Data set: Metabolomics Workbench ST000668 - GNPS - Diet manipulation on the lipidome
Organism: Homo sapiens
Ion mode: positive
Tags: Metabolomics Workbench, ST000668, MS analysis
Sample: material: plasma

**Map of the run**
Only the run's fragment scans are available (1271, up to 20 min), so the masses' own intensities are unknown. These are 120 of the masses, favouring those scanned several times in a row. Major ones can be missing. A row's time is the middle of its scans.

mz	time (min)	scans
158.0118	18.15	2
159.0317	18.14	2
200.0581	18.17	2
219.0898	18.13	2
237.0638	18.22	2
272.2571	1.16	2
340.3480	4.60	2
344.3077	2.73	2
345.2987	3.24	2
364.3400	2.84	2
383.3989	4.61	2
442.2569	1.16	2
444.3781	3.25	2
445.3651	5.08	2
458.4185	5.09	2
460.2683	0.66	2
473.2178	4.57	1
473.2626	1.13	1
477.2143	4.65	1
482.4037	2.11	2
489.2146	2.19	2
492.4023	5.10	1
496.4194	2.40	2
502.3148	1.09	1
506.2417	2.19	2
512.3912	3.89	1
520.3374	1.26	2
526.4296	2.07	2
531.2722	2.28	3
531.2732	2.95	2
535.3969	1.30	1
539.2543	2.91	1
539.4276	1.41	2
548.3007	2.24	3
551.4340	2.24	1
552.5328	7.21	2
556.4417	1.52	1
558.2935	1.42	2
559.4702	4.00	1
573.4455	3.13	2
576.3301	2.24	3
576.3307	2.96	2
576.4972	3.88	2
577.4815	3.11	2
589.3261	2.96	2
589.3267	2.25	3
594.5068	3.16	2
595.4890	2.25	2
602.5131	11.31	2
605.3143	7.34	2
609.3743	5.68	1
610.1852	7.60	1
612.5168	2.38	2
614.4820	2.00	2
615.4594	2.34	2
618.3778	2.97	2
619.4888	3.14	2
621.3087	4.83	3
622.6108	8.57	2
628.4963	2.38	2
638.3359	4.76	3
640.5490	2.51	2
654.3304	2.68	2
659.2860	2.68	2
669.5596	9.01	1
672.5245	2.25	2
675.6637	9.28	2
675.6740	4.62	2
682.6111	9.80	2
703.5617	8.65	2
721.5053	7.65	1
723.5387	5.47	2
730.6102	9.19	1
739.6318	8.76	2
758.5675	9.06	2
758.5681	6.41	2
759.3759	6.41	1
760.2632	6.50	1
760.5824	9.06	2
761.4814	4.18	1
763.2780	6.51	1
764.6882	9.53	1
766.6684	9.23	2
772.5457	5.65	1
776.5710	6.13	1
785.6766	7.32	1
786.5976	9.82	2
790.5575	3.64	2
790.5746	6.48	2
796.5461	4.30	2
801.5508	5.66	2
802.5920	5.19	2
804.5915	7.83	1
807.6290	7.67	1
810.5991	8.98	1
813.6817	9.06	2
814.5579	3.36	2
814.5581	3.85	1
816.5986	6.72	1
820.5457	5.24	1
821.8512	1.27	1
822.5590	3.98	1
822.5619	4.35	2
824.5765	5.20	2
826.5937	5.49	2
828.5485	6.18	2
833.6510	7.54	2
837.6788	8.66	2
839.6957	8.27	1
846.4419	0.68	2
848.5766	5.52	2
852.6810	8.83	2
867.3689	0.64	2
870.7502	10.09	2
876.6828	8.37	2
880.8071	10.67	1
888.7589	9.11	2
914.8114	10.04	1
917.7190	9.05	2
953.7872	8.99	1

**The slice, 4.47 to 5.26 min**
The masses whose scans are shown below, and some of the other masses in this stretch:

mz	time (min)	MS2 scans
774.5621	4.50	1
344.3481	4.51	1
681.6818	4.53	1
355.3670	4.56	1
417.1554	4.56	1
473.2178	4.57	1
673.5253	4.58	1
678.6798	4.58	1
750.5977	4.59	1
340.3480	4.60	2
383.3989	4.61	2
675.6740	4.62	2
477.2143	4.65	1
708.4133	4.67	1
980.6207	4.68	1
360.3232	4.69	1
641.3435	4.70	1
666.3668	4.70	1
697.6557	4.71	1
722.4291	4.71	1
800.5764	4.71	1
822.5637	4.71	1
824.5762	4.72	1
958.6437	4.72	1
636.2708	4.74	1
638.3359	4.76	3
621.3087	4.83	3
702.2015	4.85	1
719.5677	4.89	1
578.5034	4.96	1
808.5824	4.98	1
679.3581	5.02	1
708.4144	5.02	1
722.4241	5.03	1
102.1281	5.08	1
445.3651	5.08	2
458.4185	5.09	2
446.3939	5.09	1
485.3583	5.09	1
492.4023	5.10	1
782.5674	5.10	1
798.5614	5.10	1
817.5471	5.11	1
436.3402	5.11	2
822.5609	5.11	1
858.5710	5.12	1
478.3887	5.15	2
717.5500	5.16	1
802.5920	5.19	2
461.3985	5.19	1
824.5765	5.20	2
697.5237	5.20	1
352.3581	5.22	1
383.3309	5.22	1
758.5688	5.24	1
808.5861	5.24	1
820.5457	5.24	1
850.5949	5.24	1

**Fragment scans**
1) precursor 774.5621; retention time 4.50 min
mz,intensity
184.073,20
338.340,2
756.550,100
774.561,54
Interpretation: A weak lead: PS O-36:2, C42H80NO9P, [M+H]+.
Peaks:
774.561 C42H81NO9P+ precursor
756.550 C42H79NO8P+ (H2O lost)
184.073 C5H15NO4P+

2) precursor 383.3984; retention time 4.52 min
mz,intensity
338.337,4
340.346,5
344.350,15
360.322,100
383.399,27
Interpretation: Ion formula probably C24H51N2O+. A better scan would help confirm this. Some main peaks are unassigned, so the spectrum may be mixed.

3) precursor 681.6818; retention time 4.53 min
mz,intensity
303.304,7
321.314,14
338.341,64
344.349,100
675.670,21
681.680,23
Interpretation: Ranked ion formulas (unconfirmed): C43H89N2O3+ 0.39.

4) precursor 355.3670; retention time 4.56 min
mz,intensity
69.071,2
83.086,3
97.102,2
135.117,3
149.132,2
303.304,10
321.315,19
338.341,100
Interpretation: Ion formula probably C22H47N2O+.
Peaks:
338.341 C22H44NO+ (NH3 lost)

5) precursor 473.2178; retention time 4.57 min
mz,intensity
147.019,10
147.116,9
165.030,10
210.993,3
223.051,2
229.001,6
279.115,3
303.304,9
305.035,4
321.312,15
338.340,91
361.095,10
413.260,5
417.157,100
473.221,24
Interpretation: Precursor loses C4H8 to 417.157. By mass alone: 147.116 C11H15+.

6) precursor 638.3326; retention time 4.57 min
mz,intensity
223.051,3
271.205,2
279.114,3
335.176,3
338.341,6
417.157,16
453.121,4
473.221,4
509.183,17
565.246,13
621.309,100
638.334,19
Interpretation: Ion formula probably C33H54NO7P2+.
Ranked candidates for C33H50O7P2 [M+NH4]+:
CC(C)(C)c1ccc(OP2OCC3(CO2)COP(=O)(Oc2ccc(C(C)(C)C)cc2C(C)(C)C)OC3)c(C(C)(C)C)c1 (39%)
other (61%)
Peaks:
638.334 C33H54NO7P2+ precursor
621.309 C33H51O7P2+ (NH3 lost)
565.246 C29H43O7P2+ (C4H11N lost)
509.183 C25H35O7P2+ (C8H19N lost)
453.121 C21H27O7P2+ (C12H27N lost)
417.157 C19H31O6P2+
338.341 C22H44NO+

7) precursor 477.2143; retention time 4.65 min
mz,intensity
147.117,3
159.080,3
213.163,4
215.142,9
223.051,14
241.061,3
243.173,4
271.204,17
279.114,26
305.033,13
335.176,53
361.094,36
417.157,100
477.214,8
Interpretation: Ranked ion formulas (unconfirmed): C22H39O7P2+ 0.09.

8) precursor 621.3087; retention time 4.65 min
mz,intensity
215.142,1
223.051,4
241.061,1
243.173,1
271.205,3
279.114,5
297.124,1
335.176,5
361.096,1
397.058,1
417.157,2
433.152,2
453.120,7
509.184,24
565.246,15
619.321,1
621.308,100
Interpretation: Likely formula C33H50O7P2 ([M+H]+, ion C33H51O7P2+). Class: Benzene and substituted derivatives.
Peaks:
621.308 C33H51O7P2+ precursor
565.246 C29H43O7P2+ (C4H8 lost)
509.184 C25H35O7P2+ (C8H16 lost)
453.120 C21H27O7P2+ (C12H24 lost)
433.152 C19H31O7P2+ (C14H20 lost)
417.157 C19H31O6P2+
397.058 C17H19O7P2+
279.114 C15H20O3P+
271.205 C19H27O+
223.051 C11H12O3P+
215.142 C15H19O+

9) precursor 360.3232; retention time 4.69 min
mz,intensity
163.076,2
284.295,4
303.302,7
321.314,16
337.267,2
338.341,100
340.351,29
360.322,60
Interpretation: Ion formula probably C22H43NNaO+. Some main peaks are unassigned, so the spectrum may be mixed.

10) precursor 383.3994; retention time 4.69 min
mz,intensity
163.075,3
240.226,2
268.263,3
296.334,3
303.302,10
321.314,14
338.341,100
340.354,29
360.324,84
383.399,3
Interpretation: Ion formula probably C24H51N2O+. A better scan would help confirm this.

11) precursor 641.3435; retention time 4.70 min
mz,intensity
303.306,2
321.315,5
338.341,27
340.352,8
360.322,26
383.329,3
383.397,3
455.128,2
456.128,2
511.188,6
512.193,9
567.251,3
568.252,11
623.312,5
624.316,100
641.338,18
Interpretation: Ranked ion formulas (unconfirmed): C39H44F3N4O+ 0.12. Precursor loses NH3 to 624.316.

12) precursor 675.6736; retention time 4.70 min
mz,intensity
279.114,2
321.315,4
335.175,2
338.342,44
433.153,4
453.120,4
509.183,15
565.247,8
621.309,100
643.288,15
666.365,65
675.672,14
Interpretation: Composition C44H87N2O2+; not identified further. Some main peaks are unassigned, so the spectrum may be mixed.

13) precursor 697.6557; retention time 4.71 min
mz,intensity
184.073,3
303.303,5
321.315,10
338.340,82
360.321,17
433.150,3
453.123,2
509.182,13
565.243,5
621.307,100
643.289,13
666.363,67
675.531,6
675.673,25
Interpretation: Ion formula probably C44H86N2NaO2+. A better scan would help confirm this. Some main peaks are unassigned, so the spectrum may be mixed.

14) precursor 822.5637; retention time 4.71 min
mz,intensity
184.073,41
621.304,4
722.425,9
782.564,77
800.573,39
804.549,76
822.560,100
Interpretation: A weak lead: PC 38:6;O, C46H80NO9P, [M+H]+.
Peaks:
822.560 C46H81NO9P+ precursor
804.549 C46H79NO8P+ (H2O lost)
184.073 C5H15NO4P+

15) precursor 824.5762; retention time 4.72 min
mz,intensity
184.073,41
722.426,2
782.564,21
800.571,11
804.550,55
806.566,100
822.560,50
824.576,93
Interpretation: Probably PC 38:5;O, C46H82NO9P, as [M+H]+.
Peaks:
824.576 C46H83NO9P+ precursor
806.566 C46H81NO8P+ (H2O lost)
782.564 C44H81NO8P+ (C2H2O lost)
184.073 C5H15NO4P+

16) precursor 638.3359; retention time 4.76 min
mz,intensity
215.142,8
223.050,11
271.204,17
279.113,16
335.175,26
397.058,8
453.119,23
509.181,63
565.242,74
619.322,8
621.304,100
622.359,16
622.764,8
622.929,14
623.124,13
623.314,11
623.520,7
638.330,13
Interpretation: Elutes with scan 8, and the two masses fit one molecule, C33H50O7P2, as [M+H]+ there and [M+NH4]+ here. So this ion is probably C33H54NO7P2+.

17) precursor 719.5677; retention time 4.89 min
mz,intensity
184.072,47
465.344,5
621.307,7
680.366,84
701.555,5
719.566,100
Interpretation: Ion formula probably C39H80N2O7P+.

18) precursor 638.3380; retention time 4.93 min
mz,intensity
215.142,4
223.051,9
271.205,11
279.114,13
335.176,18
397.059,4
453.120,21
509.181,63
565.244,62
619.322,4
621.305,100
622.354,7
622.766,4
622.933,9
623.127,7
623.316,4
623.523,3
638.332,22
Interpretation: This mass peaks at the same time as that of scan 8, and the two masses fit one molecule, C33H50O7P2, as [M+H]+ there and [M+NH4]+ here. So this ion is probably C33H54NO7P2+.
Ranked candidates for C33H50O7P2 [M+NH4]+:
CC(C)(C)c1ccc(OP2OCC3(CO2)COP(=O)(Oc2ccc(C(C)(C)C)cc2C(C)(C)C)OC3)c(C(C)(C)C)c1 (39%)
other (61%)
Peaks:
638.332 C33H54NO7P2+ precursor
621.305 C33H51O7P2+ (NH3 lost)
565.244 C29H43O7P2+ (C4H11N lost)
509.181 C25H35O7P2+ (C8H19N lost)
453.120 C21H27O7P2+ (C12H27N lost)
397.059 C17H19O7P2+
335.176 C19H28O3P+
279.114 C15H20O3P+
271.205 C19H27O+
223.051 C11H12O3P+
215.142 C15H19O+

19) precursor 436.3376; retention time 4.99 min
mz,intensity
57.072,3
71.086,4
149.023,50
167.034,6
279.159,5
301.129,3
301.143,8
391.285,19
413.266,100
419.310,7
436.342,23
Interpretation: Ion formula probably C26H46NO4+. A better scan would help confirm this. Some main peaks are unassigned, so the spectrum may be mixed.

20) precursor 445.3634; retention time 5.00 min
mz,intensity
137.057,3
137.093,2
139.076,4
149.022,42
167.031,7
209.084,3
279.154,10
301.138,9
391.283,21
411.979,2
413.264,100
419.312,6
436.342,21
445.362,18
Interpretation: Ion formula probably C29H49O3+. A better scan would help confirm this. Some main peaks are unassigned, so the spectrum may be mixed.

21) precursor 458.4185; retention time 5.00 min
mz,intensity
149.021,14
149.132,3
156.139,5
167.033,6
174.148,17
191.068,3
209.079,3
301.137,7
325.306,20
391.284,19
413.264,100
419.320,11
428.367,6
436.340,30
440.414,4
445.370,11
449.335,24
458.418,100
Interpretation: Composition C27H56NO4+; not identified further. A better scan would help confirm this. Some main peaks are unassigned, so the spectrum may be mixed.

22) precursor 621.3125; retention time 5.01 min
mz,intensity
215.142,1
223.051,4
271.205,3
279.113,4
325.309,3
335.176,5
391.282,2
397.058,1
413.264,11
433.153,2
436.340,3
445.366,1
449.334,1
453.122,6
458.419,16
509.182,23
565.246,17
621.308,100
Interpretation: Ion formula probably C33H51O7P2+.
Ranked candidates for C33H50O7P2 [M+H]+:
CC(C)(C)c1ccc(OP2OCC3(CO2)COP(=O)(Oc2ccc(C(C)(C)C)cc2C(C)(C)C)OC3)c(C(C)(C)C)c1 (10%)
CC(C)(C)c1ccc(OP2(=O)CC3(CO2)COP(=O)(Oc2ccc(C(C)(C)C)cc2C(C)(C)C)OC3)c(C(C)(C)C)c1 (in silico) (3%)
other (87%)
Peaks:
621.308 C33H51O7P2+ precursor
565.246 C29H43O7P2+ (C4H8 lost)
509.182 C25H35O7P2+ (C8H16 lost)
453.122 C21H27O7P2+ (C12H24 lost)
445.366 C29H49O3+ (C4H2O4P2 lost)
433.153 C19H31O7P2+ (C14H20 lost)
397.058 C17H19O7P2+
391.282 C24H39O4+
335.176 C19H28O3P+
325.309 C21H41O2+
271.205 C19H27O+
223.051 C11H12O3P+
215.142 C15H19O+

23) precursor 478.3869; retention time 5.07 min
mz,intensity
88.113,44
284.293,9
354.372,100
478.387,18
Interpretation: Ion formula probably C29H52NO4+. Class: Steroids and steroid derivatives.
Peaks:
478.387 C29H52NO4+ precursor
354.372 C23H48NO+ (C6H4O3 lost)
284.293 C18H38NO+ (C11H14O3 lost)
88.113 C5H14N+

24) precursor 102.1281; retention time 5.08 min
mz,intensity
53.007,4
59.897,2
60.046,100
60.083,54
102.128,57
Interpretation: Ion formula probably C6H16N+. Some main peaks are unassigned, so the spectrum may be mixed.

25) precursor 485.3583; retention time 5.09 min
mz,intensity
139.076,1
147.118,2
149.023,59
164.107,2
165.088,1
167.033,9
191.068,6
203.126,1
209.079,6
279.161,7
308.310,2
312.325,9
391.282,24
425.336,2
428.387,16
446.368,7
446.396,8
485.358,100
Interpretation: Ion formula probably C29H50NaO4+. This ion alone may not settle the call.
Peaks:
485.358 C29H50NaO4+ precursor
191.068 C9H12NaO3+
167.033 C8H7O4+
149.023 C8H5O3+

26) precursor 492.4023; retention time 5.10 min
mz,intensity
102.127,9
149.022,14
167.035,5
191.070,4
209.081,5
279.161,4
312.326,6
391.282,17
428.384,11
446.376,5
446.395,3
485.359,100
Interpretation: Ion formula probably C30H54NO4+. A better scan would help confirm this. Some main peaks are unassigned, so the spectrum may be mixed.

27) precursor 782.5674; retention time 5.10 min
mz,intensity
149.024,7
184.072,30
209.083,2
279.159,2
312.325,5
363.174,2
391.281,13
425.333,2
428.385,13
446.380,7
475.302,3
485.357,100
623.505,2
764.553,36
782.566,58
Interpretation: Likely formula C44H80NO8P ([M+H]+, ion C44H81NO8P+).
Peaks:
782.566 C44H81NO8P+ precursor
764.553 C44H79NO7P+ (H2O lost)
485.357 C24H54O7P+
446.380 C25H52NO5+
428.385 C29H50NO+
391.281 C24H39O4+
312.325 C20H42NO+
184.072 C5H15NO4P+

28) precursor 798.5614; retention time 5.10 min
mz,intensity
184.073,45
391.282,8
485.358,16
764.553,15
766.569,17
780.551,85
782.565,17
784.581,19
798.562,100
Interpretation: Probably PC 36:4;O, C44H80NO9P, as [M+H]+.
Peaks:
798.562 C44H81NO9P+ precursor
780.551 C44H79NO8P+ (H2O lost)
485.358 C24H54O7P+
391.282 C24H39O4+
184.073 C5H15NO4P+

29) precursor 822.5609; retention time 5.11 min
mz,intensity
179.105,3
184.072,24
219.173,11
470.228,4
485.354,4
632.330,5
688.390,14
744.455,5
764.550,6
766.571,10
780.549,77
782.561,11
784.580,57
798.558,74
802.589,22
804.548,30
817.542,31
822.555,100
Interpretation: Precursor loses H2O to 804.548, C2H2O to 780.549.

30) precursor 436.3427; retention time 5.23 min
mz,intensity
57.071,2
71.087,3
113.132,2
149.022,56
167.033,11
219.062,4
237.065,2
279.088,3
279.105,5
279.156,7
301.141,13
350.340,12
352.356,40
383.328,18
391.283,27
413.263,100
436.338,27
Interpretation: Composition C26H46NO4+; not identified further. A better scan would help confirm this.
Peaks:
436.338 C26H46NO4+ precursor
391.283 C24H39O4+ (C2H7N lost)
352.356 C23H46NO+ (C3O3 lost)
350.340 C23H44NO+ (C3H2O3 lost)
167.033 C8H7O4+
149.022 C8H5O3+

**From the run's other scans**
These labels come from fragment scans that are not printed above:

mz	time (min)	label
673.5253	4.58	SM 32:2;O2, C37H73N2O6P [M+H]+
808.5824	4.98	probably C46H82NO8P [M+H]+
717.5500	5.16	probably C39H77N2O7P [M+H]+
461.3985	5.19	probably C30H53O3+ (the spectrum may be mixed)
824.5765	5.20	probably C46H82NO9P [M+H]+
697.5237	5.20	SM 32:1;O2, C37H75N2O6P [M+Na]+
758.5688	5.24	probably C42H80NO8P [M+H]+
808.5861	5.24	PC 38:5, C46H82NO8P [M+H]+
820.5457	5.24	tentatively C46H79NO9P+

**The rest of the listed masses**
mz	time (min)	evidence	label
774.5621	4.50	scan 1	tentatively PS O-36:2, C42H80NO9P [M+H]+
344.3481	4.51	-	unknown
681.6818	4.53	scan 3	unknown
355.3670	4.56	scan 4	tentatively C22H47N2O+
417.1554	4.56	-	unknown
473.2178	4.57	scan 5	unknown
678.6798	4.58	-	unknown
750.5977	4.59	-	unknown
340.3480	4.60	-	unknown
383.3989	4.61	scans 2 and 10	tentatively C24H51N2O+ (the spectrum may be mixed)
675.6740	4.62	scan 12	probably C44H87N2O2+ (the spectrum may be mixed)
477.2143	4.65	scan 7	unknown
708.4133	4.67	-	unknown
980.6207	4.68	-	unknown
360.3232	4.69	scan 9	tentatively C22H43NNaO+ (the spectrum may be mixed)
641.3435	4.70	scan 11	unknown
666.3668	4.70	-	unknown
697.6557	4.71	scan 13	tentatively C44H86N2NaO2+ (the spectrum may be mixed)
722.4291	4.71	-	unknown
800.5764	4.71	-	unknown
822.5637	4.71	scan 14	tentatively PC 38:6;O, C46H80NO9P [M+H]+
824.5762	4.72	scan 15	likely PC 38:5;O, C46H82NO9P [M+H]+
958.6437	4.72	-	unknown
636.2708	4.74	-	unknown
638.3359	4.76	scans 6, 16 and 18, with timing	probably [M+NH4]+ of the molecule that gives 621.3087 (C33H50O7P2)
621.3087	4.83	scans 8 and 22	probably C33H50O7P2 [M+H]+
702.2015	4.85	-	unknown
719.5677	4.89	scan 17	tentatively C39H80N2O7P+
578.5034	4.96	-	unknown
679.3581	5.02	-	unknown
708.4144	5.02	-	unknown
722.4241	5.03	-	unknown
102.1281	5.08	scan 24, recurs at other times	tentatively C6H16N+ (the spectrum may be mixed) (perhaps background, or a peak's tail)
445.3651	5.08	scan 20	tentatively C29H49O3+ (the spectrum may be mixed)
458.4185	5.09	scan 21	probably C27H56NO4+ (the spectrum may be mixed)
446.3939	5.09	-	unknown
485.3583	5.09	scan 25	tentatively C29H50NaO4+
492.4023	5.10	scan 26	tentatively C30H54NO4+ (the spectrum may be mixed)
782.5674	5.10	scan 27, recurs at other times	probably C44H80NO8P [M+H]+ (perhaps background, or a peak's tail)
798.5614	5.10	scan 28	likely PC 36:4;O, C44H80NO9P [M+H]+
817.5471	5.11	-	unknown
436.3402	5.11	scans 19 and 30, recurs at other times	tentatively C26H46NO4+ (the spectrum may be mixed) (perhaps background, or a peak's tail)
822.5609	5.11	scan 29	unknown
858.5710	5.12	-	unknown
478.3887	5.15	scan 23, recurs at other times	tentatively C29H52NO4+ (perhaps background, or a peak's tail)
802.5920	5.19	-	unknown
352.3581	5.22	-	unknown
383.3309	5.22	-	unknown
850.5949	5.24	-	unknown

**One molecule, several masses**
- At 4.83 min, 2 masses probably come from one molecule, C33H50O7P2: 621.3087 [M+H]+ and 638.3359 [M+NH4]+.